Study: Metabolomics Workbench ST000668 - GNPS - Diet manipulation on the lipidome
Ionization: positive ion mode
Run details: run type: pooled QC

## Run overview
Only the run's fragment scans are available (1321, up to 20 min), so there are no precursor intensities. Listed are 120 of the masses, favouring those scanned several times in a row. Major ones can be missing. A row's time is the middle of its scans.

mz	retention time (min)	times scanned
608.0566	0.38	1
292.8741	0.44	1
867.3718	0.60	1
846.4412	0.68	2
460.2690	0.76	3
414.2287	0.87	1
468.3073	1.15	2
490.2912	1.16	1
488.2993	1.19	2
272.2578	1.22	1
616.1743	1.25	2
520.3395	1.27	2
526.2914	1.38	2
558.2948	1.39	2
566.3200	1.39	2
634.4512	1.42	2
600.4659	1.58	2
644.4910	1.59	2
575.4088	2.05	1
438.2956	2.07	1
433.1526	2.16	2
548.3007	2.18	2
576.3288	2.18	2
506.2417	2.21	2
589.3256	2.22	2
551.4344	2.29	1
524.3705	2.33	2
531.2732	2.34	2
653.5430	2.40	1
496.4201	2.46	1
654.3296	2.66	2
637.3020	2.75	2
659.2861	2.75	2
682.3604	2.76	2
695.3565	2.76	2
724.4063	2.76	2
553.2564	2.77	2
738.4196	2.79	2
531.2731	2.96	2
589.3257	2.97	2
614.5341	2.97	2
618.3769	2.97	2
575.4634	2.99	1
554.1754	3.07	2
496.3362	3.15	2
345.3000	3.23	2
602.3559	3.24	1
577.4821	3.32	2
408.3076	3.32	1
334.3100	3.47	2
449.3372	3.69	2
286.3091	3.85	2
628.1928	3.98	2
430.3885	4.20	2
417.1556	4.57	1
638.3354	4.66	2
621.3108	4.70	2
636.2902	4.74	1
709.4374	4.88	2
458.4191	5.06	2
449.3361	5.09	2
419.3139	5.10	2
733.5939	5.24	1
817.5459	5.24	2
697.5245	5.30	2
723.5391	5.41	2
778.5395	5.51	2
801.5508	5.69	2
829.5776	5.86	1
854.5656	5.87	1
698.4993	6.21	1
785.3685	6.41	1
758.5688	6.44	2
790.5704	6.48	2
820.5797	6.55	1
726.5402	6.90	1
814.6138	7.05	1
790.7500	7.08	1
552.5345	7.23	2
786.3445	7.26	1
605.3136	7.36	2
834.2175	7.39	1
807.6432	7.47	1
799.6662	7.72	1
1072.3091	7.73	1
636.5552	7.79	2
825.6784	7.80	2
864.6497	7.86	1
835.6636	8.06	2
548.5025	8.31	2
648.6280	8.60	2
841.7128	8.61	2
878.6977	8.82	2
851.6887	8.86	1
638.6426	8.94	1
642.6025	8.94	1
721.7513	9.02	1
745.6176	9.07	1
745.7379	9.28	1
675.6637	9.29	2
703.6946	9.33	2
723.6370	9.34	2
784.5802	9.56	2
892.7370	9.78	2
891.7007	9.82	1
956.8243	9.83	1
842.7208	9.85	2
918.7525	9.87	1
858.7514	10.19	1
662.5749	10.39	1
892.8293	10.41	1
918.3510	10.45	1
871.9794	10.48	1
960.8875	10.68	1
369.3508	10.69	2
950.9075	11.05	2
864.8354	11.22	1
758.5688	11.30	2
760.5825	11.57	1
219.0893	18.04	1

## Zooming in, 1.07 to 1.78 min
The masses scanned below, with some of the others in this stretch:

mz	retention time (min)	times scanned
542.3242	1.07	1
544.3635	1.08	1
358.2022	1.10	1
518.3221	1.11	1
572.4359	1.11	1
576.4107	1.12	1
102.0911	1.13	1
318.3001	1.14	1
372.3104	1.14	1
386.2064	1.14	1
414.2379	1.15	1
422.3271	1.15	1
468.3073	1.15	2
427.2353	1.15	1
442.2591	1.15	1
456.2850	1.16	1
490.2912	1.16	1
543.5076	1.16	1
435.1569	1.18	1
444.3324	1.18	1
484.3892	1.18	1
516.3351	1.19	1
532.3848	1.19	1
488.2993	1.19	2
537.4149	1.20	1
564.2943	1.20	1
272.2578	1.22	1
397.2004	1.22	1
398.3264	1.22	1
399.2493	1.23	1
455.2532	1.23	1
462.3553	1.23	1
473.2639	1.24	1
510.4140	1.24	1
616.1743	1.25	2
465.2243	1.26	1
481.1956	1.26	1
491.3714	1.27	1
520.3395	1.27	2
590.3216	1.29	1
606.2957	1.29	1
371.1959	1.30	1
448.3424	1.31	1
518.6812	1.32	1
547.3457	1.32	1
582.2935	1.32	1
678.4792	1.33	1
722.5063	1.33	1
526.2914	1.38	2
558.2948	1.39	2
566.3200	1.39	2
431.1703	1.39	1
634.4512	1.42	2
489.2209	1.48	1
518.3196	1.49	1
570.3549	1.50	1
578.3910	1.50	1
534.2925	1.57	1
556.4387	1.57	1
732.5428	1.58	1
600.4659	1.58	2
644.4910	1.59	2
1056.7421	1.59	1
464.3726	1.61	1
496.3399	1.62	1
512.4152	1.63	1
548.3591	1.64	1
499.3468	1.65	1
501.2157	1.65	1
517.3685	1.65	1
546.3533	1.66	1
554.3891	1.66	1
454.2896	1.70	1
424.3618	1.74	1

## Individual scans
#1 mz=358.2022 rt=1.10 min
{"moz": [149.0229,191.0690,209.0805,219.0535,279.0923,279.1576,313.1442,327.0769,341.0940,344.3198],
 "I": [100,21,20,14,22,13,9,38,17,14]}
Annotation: Ion formula probably C21H28NO4+.
Assigned peaks: 149.0229 C8H5O3+ | 191.0690 C11H11O3+ | 209.0805 C11H13O4+ | 219.0535 C11H9NO4+• | 279.1576 C16H23O4+ loss of C5H5N | 313.1442 C19H21O4+ loss of C2H7N

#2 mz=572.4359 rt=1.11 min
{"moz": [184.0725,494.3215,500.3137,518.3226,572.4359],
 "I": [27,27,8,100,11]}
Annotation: Composition C28H62NO10+; not identified further. A better scan would help confirm this. Much of the strong signal is not assigned to this ion.

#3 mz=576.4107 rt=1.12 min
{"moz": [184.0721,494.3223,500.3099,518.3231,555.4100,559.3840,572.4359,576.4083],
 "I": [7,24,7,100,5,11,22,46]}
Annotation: Ion formula probably C30H58NO9+. The call may need more than this one scan. Much of the strong signal is not assigned to this ion.

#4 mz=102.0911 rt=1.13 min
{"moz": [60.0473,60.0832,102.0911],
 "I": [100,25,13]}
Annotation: Composition C5H12NO+; not identified further. Much of the strong signal is not assigned to this ion.

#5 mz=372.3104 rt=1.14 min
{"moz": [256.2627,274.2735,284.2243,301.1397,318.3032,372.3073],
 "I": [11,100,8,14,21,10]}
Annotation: Tentative formulas, best first: C21H42NO4+, score 0.78. If C21H42NO4+: fragments: 274.2735 C16H36NO2+, 256.2627 C16H34NO+. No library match.

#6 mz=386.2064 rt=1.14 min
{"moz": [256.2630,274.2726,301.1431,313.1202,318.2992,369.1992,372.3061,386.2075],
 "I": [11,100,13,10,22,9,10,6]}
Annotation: Ion formula probably C21H28N3O4+. A better scan would help confirm this. Much of the strong signal is not assigned to this ion.

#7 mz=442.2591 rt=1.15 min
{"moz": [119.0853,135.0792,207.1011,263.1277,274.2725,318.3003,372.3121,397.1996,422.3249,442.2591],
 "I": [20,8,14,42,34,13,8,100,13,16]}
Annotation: Losses from the precursor: C2H7N to 397.1996. Low-mass fragments fit 119.0853 C9H11+. No confident formula. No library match.

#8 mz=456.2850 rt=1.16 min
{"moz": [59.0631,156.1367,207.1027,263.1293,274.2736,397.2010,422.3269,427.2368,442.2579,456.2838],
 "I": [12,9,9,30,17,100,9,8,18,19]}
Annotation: Tentative formulas, best first: C26H38N3O4+, score 0.09. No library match.

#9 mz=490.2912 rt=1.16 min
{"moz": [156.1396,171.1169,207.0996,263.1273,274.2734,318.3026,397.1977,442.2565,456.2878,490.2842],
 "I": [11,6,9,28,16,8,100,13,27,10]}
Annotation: Ion formula probably C22H46NNaO7P+. This ion alone may not settle the call. Much of the strong signal is not assigned to this ion.

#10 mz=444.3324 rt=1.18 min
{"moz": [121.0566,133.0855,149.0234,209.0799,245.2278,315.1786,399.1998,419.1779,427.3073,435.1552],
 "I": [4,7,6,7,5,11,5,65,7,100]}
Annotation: Ion formula probably C24H46NO6+. A better scan would help confirm this. Much of the strong signal is not assigned to this ion.

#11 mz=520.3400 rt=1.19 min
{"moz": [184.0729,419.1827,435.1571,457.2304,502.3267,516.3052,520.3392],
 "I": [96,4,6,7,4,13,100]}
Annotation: Ion C26H51NO7P+, likely [M+H]+ of C26H50NO7P; structure open. Class: Glycerophospholipids.
Assigned peaks: 184.0729 C5H15NO4P+ | 502.3267 C26H49NO6P+ loss of H2O | 520.3392 C26H51NO7P+ (precursor)

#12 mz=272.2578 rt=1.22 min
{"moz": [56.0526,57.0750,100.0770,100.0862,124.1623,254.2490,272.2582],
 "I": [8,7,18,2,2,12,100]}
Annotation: Composition C16H34NO2+; not identified further. A better scan would help confirm this.

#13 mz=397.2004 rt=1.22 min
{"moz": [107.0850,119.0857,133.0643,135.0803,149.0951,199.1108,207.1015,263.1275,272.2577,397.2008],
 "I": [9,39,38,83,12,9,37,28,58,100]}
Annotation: Ion formula probably C24H29O5+.
Assigned peaks: 107.0850 C8H11+ | 119.0857 C9H11+ | 133.0643 C9H9O+ | 135.0803 C9H11O+ | 149.0951 C10H13O+ | 199.1108 C14H15O+ | 207.1015 C12H15O3+ | 263.1275 C15H19O4+ | 397.2008 C24H29O5+ (precursor)

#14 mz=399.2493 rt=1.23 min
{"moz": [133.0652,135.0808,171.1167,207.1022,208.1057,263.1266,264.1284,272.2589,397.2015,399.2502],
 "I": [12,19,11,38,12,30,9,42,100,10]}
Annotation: Composition C18H40O7P+; not identified further. A better scan would help confirm this.

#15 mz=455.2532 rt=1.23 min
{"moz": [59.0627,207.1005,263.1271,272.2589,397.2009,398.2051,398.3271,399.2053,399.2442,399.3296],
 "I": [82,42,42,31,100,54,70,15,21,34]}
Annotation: Ion formula probably C26H35N2O5+. This ion alone may not settle the call.

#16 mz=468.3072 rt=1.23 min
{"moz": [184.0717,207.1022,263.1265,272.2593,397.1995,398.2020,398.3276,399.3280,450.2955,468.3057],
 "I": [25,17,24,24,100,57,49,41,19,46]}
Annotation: Composition C22H47NO7P+; not identified further.

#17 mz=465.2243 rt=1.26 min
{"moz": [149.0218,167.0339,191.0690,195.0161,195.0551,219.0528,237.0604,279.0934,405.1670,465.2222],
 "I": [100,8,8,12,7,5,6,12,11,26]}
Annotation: Ion formula probably C26H34NaO6+. A better scan would help confirm this.
Assigned peaks: 149.0218 C6H6NaO3+ | 167.0339 C8H7O4+ | 405.1670 C23H26NaO5+ loss of C3H8O | 465.2222 C26H34NaO6+ (precursor)

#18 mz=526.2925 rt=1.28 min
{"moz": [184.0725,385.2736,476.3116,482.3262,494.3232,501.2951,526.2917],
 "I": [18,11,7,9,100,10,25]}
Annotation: Ion formula probably C27H45NO7P+. Much of the strong signal is not assigned to this ion.

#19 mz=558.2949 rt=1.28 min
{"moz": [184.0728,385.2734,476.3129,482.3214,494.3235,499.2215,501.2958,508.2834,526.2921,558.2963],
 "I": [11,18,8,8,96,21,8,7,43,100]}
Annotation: Ion formula probably C26H50KNO7P+. This ion alone may not settle the call.
Assigned peaks: 499.2215 C23H41KO7P+ loss of C3H9N | 501.2958 C26H46O7P+ | 558.2963 C26H50KNO7P+ (precursor)

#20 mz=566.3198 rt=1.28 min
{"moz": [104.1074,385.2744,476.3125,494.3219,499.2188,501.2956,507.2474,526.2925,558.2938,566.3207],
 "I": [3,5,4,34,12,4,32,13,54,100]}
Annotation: Composition C28H50NNaO7P+; not identified further.

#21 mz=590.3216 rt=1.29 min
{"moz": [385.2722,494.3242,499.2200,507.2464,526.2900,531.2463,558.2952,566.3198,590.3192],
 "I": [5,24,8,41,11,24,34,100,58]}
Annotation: Ion formula probably C30H50NNaO7P+. This ion alone may not settle the call.

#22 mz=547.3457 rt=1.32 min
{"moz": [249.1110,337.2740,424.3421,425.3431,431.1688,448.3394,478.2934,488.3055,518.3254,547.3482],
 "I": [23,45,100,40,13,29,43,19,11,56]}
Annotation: Tentative formulas, best first: C27H52N2O7P+, score 0.10. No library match.

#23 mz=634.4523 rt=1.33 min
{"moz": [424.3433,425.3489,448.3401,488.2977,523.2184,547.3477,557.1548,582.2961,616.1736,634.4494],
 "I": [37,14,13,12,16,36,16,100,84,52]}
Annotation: Composition C33H64NO10+; not identified further. A better scan would help confirm this. Much of the strong signal is not assigned to this ion.

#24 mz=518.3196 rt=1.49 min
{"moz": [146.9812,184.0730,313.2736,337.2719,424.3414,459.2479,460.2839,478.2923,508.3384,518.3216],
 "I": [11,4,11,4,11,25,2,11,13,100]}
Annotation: A weak lead: PC O-16:0, C24H50NO7P, [M+Na]+.
Assigned peaks: 146.9812 C2H5NaO4P+ | 313.2736 C19H37O3+ | 424.3414 C23H47NNaO4+ loss of CH3O3P | 459.2479 C21H41NaO7P+ loss of C3H9N | 518.3216 C24H50NNaO7P+ (precursor)

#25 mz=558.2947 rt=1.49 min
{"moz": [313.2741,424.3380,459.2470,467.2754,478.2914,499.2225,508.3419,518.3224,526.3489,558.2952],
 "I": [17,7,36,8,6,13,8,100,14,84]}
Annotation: Ion formula probably C26H50KNO7P+. This ion alone may not settle the call.
Assigned peaks: 313.2741 C19H37O3+ | 499.2225 C23H41KO7P+ loss of C3H9N | 518.3224 C26H49NO7P+ loss of HK | 558.2952 C26H50KNO7P+ (precursor)

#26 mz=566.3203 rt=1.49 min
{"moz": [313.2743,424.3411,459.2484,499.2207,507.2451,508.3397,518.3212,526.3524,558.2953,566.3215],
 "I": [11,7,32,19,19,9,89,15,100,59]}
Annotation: Composition C28H50NNaO7P+; not identified further. A better scan would help confirm this.

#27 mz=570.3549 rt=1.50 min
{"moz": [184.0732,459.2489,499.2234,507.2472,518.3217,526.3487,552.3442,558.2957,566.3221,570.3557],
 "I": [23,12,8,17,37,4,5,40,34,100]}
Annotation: Ion formula probably C30H53NO7P+.

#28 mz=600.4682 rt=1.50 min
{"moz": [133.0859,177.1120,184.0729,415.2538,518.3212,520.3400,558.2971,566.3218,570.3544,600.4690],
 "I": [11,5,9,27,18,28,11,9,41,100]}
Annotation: Composition C30H66NO10+; not identified further.

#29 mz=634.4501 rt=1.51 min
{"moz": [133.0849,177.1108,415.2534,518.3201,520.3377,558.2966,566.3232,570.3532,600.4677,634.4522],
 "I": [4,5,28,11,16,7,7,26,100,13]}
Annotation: Ion formula probably C33H64NO10+. A better scan would help confirm this. Much of the strong signal is not assigned to this ion.

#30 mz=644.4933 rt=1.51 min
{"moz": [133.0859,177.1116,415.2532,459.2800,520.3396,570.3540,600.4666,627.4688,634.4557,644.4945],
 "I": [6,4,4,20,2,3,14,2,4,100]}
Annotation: Ion C32H70NO11+, likely [M+NH4]+ of C32H66O11; structure open.
Assigned peaks: 133.0859 C6H13O3+ | 177.1116 C8H17O4+ | 415.2532 C18H39O10+ | 459.2800 C20H43O11+ | 627.4688 C32H67O11+ loss of NH3 | 644.4945 C32H70NO11+ (precursor)
Candidates for C32H66O11 [M+NH4]+, with the chance of each: 0.49 CCCCCCCCCCCCOCCOCCOCCOCCOCCOCCOCCOCCOCCOCCO | 0.51 something else

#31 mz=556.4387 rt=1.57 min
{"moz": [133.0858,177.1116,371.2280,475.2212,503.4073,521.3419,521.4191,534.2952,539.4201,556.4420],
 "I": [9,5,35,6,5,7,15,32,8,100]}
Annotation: Ion C28H62NO9+, likely [M+NH4]+ of C28H58O9; structure open.

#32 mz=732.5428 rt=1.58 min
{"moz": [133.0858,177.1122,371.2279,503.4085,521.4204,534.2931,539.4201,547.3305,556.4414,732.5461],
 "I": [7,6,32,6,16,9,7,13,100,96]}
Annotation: Ion formula probably C36H78NO13+. A better scan would help confirm this.

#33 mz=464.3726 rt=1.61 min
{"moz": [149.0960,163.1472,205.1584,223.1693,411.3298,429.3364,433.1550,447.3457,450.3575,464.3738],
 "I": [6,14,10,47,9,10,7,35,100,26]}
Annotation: Ion formula probably C28H50NO4+. A better scan would help confirm this.
Assigned peaks: 149.0960 C10H13O+ | 163.1472 C12H19+ | 205.1584 C14H21O+ | 223.1693 C14H23O2+ | 429.3364 C28H45O3+ loss of H2O + NH3 | 447.3457 C28H47O4+ loss of NH3 | 450.3575 C27H48NO4+ loss of CH2 | 464.3738 C28H50NO4+ (precursor)

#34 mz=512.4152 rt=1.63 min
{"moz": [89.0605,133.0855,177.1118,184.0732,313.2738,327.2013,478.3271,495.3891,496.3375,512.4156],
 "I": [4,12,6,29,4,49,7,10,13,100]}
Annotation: Losses from the precursor: NH3 to 495.3891. Low-mass fragments fit 89.0605 C4H9O2+. No confident formula. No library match.

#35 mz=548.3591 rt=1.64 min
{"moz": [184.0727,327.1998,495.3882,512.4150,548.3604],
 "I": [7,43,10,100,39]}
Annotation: Ion formula probably C28H53NO7P+. What was isolated is the M+2 isotope of that ion.

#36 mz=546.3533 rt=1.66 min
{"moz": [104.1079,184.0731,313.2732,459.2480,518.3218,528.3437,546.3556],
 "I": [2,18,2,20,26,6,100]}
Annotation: Probably LPC 20:3, C28H52NO7P, as [M+H]+.
Assigned peaks: 104.1079 C5H14NO+ | 184.0731 C5H15NO4P+ | 313.2732 C19H37O3+ | 459.2480 C23H40O7P+ loss of C5H13N | 518.3218 C26H49NO7P+ loss of C2H4 | 528.3437 C28H51NO6P+ loss of H2O | 546.3556 C28H53NO7P+ (precursor)

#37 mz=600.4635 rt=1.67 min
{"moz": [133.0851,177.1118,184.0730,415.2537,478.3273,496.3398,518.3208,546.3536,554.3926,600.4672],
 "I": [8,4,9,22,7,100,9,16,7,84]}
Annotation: Composition C30H66NO10+; not identified further. Much of the strong signal is not assigned to this ion.

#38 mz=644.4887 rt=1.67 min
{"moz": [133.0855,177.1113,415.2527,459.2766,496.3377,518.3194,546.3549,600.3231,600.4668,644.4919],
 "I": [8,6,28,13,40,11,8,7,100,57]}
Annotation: Ion formula probably C32H70NO11+. A better scan would help confirm this.

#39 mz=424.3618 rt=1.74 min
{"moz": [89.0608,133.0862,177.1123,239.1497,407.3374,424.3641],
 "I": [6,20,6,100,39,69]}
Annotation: Likely Laureth-5, CCCCCCCCCCCCOCCOCCOCCOCCOCCO or a close isomer (C22H46O6, [M+NH4]+). Class: Organooxygen compounds.
Assigned peaks: 239.1497 C10H23O6+ | 407.3374 C22H47O6+ loss of NH3 | 424.3641 C22H50NO6+ (precursor)

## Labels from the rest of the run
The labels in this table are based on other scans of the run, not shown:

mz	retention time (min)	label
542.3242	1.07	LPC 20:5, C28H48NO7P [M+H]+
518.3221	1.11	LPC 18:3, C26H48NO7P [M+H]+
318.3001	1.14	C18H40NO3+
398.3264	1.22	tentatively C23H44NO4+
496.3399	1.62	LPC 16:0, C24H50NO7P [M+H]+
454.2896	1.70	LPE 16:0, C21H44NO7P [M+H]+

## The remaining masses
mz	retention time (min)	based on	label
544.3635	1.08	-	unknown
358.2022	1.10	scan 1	tentatively C21H28NO4+
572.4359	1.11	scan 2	probably C28H62NO10+ (the spectrum may be mixed)
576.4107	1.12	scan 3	tentatively C30H58NO9+ (the spectrum may be mixed)
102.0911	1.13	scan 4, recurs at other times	probably C5H12NO+ (the spectrum may be mixed) (perhaps background, or a peak's tail)
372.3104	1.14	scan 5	unknown
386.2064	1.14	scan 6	tentatively C21H28N3O4+ (the spectrum may be mixed)
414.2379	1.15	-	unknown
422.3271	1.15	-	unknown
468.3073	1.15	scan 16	probably C22H47NO7P+
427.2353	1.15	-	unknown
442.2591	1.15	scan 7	unknown
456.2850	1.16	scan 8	unknown
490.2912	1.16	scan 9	tentatively C22H46NNaO7P+ (the spectrum may be mixed)
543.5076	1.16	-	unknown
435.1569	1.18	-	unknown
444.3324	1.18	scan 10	tentatively C24H46NO6+ (the spectrum may be mixed)
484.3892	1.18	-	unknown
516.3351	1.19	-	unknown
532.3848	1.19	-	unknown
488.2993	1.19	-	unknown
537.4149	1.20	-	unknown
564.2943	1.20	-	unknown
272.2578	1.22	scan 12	probably C16H34NO2+
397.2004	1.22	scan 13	tentatively C24H29O5+
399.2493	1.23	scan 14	probably C18H40O7P+
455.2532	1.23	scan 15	tentatively C26H35N2O5+
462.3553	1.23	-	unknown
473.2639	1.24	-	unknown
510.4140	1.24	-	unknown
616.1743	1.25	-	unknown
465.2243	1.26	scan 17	tentatively C26H34NaO6+
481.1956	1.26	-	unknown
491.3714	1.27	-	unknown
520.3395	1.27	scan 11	probably C26H50NO7P [M+H]+
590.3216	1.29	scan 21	tentatively C30H50NNaO7P+
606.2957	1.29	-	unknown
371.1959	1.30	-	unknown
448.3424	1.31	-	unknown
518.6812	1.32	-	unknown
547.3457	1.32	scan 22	unknown
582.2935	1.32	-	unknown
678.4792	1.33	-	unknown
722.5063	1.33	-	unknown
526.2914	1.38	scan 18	tentatively C27H45NO7P+ (the spectrum may be mixed)
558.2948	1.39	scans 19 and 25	tentatively C26H50KNO7P+
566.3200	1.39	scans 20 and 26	probably C28H50NNaO7P+
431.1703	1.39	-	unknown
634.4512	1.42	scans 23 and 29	probably C33H64NO10+ (the spectrum may be mixed)
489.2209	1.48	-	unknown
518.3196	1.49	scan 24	tentatively PC O-16:0, C24H50NO7P [M+Na]+
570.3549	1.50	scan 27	tentatively C30H53NO7P+
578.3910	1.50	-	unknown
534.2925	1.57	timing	probably [M+K]+ of the molecule that gives 496.3399 (LPC 16:0)
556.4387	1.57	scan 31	probably C28H58O9 [M+NH4]+
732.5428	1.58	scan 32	tentatively C36H78NO13+
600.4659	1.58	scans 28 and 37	probably C30H66NO10+
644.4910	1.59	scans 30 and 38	probably C32H66O11 [M+NH4]+
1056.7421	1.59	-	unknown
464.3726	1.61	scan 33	tentatively C28H50NO4+
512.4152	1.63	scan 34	unknown
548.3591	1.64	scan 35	perhaps an isotope peak of C28H53NO7P+
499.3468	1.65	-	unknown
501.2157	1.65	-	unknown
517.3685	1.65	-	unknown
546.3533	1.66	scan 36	likely LPC 20:3, C28H52NO7P [M+H]+
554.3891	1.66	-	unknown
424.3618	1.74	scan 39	likely Laureth-5 or an isomer, C22H46O6 [M+NH4]+, usually a lab contaminant

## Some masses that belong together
- At 1.62 min, 2 masses probably come from one molecule, LPC 16:0 (C24H50NO7P): 496.3399 [M+H]+ and 534.2925 [M+K]+.